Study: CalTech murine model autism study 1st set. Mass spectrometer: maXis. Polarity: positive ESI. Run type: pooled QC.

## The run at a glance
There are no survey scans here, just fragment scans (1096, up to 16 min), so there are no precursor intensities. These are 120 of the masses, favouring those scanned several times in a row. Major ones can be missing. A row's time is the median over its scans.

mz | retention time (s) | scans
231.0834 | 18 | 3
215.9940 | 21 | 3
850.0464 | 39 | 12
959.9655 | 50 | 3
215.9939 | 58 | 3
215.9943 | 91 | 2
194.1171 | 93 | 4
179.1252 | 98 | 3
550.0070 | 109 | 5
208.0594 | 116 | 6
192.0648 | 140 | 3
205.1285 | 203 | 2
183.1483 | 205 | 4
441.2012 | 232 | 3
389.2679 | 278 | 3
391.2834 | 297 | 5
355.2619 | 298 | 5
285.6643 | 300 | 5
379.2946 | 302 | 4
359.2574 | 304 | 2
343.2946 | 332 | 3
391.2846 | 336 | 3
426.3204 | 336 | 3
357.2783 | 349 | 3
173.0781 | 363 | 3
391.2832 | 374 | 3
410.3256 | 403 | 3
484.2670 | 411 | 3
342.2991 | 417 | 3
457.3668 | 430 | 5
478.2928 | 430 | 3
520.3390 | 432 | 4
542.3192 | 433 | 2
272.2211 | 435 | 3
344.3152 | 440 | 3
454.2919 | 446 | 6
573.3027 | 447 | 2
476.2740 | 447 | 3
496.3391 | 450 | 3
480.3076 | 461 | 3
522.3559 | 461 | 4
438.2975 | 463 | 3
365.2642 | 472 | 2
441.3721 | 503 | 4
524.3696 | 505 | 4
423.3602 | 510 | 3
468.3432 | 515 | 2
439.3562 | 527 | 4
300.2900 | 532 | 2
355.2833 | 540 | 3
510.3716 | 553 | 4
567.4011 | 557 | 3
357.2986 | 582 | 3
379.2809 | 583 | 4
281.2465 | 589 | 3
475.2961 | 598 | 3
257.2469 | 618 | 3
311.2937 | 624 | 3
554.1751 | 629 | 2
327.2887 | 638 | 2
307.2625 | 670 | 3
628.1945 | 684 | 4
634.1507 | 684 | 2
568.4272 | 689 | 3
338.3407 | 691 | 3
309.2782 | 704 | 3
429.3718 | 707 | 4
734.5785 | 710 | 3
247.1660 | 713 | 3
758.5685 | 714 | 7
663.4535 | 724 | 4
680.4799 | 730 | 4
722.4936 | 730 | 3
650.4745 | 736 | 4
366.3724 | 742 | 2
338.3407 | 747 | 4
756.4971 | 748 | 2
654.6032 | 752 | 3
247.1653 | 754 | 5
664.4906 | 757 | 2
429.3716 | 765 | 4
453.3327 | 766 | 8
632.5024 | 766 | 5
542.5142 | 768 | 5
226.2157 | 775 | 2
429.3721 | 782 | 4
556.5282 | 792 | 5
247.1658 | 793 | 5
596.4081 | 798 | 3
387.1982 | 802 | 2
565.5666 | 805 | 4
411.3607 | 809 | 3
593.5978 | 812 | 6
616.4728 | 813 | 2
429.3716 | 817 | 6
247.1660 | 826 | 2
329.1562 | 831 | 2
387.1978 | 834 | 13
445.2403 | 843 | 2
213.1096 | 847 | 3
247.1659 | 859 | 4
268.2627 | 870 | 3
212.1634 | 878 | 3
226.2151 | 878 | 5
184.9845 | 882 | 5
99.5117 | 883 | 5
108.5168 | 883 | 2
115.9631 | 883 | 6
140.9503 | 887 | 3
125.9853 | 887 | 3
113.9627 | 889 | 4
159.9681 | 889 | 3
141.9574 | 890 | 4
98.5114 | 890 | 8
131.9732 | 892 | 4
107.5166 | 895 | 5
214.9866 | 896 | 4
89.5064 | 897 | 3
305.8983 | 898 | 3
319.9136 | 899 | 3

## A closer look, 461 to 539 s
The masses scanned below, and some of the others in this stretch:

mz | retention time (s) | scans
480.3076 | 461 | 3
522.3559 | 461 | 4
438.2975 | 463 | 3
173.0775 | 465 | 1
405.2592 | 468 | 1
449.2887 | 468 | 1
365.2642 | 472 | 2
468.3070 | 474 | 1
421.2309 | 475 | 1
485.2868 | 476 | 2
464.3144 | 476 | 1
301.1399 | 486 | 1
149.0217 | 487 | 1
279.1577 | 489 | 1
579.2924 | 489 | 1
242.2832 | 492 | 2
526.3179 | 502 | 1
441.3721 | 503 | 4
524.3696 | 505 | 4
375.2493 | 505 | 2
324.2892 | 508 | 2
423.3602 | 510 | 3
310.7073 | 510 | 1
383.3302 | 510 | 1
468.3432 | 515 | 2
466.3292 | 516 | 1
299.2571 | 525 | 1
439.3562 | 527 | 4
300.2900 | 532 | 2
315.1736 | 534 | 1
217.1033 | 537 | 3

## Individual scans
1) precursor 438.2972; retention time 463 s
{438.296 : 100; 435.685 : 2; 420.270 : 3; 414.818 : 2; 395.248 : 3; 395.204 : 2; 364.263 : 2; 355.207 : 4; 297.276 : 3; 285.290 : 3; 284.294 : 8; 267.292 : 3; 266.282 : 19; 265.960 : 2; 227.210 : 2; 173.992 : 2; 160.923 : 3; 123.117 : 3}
Tentative composition C21H45NO6P+.
Annotated peaks: 123.117 C9H15+; 266.282 C18H36N+; 284.294 C18H38NO+; 297.276 C19H37O2+; 364.263 C18H39NO4P+ (loss of C3H6O2); 438.296 precursor

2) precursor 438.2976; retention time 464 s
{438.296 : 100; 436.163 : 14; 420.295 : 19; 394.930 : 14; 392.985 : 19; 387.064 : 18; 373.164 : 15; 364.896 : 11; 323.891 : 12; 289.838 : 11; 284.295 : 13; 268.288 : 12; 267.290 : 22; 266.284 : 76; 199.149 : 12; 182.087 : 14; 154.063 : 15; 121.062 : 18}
Tentative composition C21H45NO6P+.

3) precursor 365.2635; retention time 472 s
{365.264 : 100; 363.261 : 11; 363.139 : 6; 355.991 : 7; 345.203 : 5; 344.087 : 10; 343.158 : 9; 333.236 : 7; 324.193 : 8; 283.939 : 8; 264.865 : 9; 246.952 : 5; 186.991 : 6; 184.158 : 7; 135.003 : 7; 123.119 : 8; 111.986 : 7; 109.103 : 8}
Tentative composition C20H38NaO4+. Another ion of the same compound would help confirm this.

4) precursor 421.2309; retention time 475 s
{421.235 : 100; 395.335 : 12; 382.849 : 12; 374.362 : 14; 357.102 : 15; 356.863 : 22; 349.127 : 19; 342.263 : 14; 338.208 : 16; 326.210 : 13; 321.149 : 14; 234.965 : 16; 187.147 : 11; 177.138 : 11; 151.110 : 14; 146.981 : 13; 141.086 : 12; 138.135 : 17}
Tentative composition C18H39NaO7P+. This scan alone may not settle the call.

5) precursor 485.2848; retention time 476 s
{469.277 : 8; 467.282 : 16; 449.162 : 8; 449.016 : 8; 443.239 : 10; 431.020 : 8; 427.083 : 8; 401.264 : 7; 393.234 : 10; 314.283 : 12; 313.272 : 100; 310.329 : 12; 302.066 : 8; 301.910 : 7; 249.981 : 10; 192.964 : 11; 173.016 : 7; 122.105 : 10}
Likely the lipid LPG 16:0 (C22H45O9P, [M+H]+).
Annotated peaks: 313.272 C19H37O3+; 401.264 C18H42O7P+ (loss of C4H4O2); 443.239 C19H40O9P+ (loss of C3H6)

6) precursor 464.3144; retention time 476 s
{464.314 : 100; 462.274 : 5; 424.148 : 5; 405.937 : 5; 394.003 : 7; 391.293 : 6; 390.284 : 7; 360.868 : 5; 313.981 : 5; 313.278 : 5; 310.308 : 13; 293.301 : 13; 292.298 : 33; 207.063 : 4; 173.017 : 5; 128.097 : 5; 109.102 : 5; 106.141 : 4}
Ion formula C23H47NO6P+; adduct and structure open. This scan alone may not settle the call.

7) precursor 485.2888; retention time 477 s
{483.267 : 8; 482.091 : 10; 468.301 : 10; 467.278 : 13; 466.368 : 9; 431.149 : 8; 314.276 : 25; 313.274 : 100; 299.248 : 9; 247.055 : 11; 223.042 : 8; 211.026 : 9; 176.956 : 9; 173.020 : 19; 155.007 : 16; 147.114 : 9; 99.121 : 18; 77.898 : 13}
Likely the lipid LPG 16:0 (C22H45O9P, [M+H]+).
Annotated peaks: 173.020 C3H10O6P+; 247.055 C6H16O8P+; 313.274 C19H37O3+; 467.278 C22H44O8P+ (loss of H2O)

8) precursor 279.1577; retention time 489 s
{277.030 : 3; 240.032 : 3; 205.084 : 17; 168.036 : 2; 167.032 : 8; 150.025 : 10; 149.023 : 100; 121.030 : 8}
Ion C16H23O4+, likely [M+H]+ of C16H22O4; structure open. Class: Benzene and substituted derivatives. This scan alone may not settle the call.
Annotated peaks: 149.023 C8H5O3+; 205.084 C12H13O3+ (loss of C4H10O)

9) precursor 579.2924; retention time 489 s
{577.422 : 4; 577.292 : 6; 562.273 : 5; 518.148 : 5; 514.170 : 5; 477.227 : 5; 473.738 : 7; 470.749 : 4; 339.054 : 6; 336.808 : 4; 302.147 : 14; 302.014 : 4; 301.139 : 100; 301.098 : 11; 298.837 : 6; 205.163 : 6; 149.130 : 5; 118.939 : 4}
Elutes with scan 8, and the two masses fit one molecule, C16H22O4, as [M+H]+ there and [2M+Na]+ here. So this ion is probably C32H44NaO8+.
Annotated peaks: 301.139 C16H22NaO4+; 302.147 C16H23NaO4+•; 477.227 C29H33O6+

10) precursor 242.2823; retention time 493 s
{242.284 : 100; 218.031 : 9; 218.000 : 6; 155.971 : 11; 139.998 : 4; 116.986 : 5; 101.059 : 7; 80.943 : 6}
Tentative composition C16H36N+. This scan alone may not settle the call.

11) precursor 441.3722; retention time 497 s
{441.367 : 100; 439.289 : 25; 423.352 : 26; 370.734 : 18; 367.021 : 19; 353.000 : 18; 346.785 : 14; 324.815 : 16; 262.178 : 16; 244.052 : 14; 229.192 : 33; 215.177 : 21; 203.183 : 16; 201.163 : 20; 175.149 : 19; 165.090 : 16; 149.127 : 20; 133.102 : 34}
Tentative composition C30H49O2+. Much of the strong signal is not assigned to this ion.

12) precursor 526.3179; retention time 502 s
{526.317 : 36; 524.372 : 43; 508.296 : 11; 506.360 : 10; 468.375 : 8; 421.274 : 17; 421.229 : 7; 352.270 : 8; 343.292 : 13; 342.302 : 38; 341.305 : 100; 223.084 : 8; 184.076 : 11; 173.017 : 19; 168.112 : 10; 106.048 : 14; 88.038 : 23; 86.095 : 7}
No confident formula. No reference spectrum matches.

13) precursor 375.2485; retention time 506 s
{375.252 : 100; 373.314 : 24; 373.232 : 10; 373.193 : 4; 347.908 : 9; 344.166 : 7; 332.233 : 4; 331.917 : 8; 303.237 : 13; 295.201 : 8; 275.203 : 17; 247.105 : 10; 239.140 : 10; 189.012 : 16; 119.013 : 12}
Tentative composition C21H36NaO4+. This scan alone may not settle the call.

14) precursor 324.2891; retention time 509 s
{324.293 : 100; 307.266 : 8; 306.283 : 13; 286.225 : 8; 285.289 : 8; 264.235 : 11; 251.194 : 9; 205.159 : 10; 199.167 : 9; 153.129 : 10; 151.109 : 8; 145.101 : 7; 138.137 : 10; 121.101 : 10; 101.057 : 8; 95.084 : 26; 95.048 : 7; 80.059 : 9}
No confident formula. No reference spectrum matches.

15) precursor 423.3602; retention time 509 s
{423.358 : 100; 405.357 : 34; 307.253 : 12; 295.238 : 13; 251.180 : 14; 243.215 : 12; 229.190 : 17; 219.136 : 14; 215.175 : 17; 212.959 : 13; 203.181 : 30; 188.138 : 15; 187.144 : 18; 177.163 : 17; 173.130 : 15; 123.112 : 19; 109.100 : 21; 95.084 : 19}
Tentative composition C30H47O+. This scan alone may not settle the call. Much of the strong signal is not assigned to this ion.

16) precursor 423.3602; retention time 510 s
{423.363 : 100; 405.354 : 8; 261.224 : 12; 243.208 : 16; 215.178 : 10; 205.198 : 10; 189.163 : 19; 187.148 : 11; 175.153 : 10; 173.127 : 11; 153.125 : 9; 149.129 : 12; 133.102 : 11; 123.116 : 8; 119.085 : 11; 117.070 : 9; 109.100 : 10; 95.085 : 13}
Ion formula C30H47O+; adduct and structure open.

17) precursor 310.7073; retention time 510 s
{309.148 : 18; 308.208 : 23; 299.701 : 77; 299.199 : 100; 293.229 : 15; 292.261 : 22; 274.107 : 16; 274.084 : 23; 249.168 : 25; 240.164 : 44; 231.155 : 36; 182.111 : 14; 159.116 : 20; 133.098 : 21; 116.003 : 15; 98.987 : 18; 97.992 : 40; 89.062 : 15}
No confident formula. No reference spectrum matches.

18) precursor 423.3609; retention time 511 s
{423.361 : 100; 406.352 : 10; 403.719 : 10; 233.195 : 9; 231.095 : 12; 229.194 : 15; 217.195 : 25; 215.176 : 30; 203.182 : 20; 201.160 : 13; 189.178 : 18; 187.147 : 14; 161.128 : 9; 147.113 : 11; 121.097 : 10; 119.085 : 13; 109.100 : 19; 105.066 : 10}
Ion formula C30H47O+; adduct and structure open.

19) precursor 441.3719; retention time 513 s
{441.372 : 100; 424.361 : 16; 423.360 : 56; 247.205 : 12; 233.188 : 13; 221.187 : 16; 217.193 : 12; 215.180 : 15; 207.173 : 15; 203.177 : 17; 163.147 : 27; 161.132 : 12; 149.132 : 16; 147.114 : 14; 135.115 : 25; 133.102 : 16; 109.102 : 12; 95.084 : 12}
Ion formula C30H49O2+; adduct and structure open. Class: Prenol lipids.
Annotated peaks: 95.084 C7H11+; 109.102 C8H13+; 133.102 C10H13+; 135.115 C10H15+; 149.132 C11H17+; 161.132 C12H17+; 163.147 C12H19+; 203.177 C15H23+; 207.173 C14H23O+; 217.193 C16H25+; 233.188 C16H25O+; 247.205 C17H27O+; 423.360 C30H47O+ (loss of H2O); 441.372 precursor

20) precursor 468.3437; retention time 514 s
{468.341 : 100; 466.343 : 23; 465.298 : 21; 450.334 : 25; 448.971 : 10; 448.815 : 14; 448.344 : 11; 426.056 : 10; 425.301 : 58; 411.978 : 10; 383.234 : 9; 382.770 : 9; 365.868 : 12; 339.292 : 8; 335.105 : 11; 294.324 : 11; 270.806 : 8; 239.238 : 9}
Ion formula C23H51NO6P+; adduct and structure open. This scan alone may not settle the call.

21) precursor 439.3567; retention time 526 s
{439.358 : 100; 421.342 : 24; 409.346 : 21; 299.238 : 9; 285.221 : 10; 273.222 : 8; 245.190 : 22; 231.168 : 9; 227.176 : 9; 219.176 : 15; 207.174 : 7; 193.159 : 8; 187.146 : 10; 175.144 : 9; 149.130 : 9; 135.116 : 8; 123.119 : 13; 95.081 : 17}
Ion formula C30H47O2+; adduct and structure open.

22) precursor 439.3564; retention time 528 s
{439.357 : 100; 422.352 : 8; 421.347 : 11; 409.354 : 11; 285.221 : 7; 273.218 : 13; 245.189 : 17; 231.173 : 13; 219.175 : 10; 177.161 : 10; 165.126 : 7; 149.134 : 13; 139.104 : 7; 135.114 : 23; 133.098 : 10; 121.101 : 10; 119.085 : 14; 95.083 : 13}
Ion formula C30H47O2+; adduct and structure open.

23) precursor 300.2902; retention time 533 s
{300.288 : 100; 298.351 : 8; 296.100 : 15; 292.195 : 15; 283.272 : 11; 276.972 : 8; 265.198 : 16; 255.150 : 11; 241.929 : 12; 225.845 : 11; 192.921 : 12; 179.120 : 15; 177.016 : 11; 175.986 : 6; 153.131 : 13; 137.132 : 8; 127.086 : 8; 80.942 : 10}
Tentative composition C18H38NO2+. This scan alone may not settle the call. Much of the strong signal is not assigned to this ion.

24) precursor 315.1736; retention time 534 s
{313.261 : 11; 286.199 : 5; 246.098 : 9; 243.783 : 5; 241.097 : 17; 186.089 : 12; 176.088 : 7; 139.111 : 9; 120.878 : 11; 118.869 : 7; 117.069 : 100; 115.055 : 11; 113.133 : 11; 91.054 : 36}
Ranked ion formulas (unconfirmed): C23H23O+, score 0.78. Assuming C23H23O+: assigned ions: 139.111 C9H15O+, 117.069 C9H9+, 115.055 C9H7+, 91.054 C7H7+. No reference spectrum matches.

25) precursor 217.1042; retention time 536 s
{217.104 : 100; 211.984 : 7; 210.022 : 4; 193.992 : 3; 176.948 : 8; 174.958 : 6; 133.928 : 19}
Likely inorganic or metal-containing ion. This scan alone may not settle the call.

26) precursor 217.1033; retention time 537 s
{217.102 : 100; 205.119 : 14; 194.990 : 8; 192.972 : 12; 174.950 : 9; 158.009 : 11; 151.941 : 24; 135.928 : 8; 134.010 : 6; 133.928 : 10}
Likely inorganic or metal-containing ion. This scan alone may not settle the call.

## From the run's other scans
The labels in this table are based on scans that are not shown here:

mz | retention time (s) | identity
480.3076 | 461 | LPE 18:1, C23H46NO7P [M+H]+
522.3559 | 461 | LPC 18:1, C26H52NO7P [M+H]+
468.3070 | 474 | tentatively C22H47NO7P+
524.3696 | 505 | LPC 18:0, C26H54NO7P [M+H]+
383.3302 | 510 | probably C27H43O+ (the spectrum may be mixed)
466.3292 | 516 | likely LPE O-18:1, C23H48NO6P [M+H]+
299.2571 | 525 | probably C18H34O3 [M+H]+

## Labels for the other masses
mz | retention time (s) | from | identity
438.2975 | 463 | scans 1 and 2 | tentatively C21H45NO6P+
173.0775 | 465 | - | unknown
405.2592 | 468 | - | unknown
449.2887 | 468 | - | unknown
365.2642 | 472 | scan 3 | tentatively C20H38NaO4+
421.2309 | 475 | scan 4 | tentatively C18H39NaO7P+
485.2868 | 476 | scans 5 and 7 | likely LPG 16:0, C22H45O9P [M+H]+
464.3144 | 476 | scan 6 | probably C23H47NO6P+
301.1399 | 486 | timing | probably [M+Na]+ of the molecule that gives 279.1577 (C16H22O4)
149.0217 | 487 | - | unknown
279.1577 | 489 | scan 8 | probably C16H22O4 [M+H]+
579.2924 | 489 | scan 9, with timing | probably [2M+Na]+ of the molecule that gives 279.1577 (C16H22O4)
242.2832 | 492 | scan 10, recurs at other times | tentatively C16H36N+ (perhaps background, or a peak's tail)
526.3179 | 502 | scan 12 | unknown
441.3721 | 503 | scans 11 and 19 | tentatively C30H49O2+ (the spectrum may be mixed)
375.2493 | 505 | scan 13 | tentatively C21H36NaO4+
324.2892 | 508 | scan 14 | unknown
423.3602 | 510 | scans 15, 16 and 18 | tentatively C30H47O+ (the spectrum may be mixed)
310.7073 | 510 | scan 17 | unknown
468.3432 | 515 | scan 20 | probably C23H51NO6P+
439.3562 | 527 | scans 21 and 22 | probably C30H47O2+
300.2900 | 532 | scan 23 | tentatively C18H38NO2+ (the spectrum may be mixed)
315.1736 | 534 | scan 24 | unknown
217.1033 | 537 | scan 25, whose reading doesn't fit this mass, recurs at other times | unknown (perhaps background, or a peak's tail)

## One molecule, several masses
- At 489 s, 3 masses probably come from one molecule, C16H22O4: 279.1577 [M+H]+, 301.1399 [M+Na]+ and 579.2924 [2M+Na]+.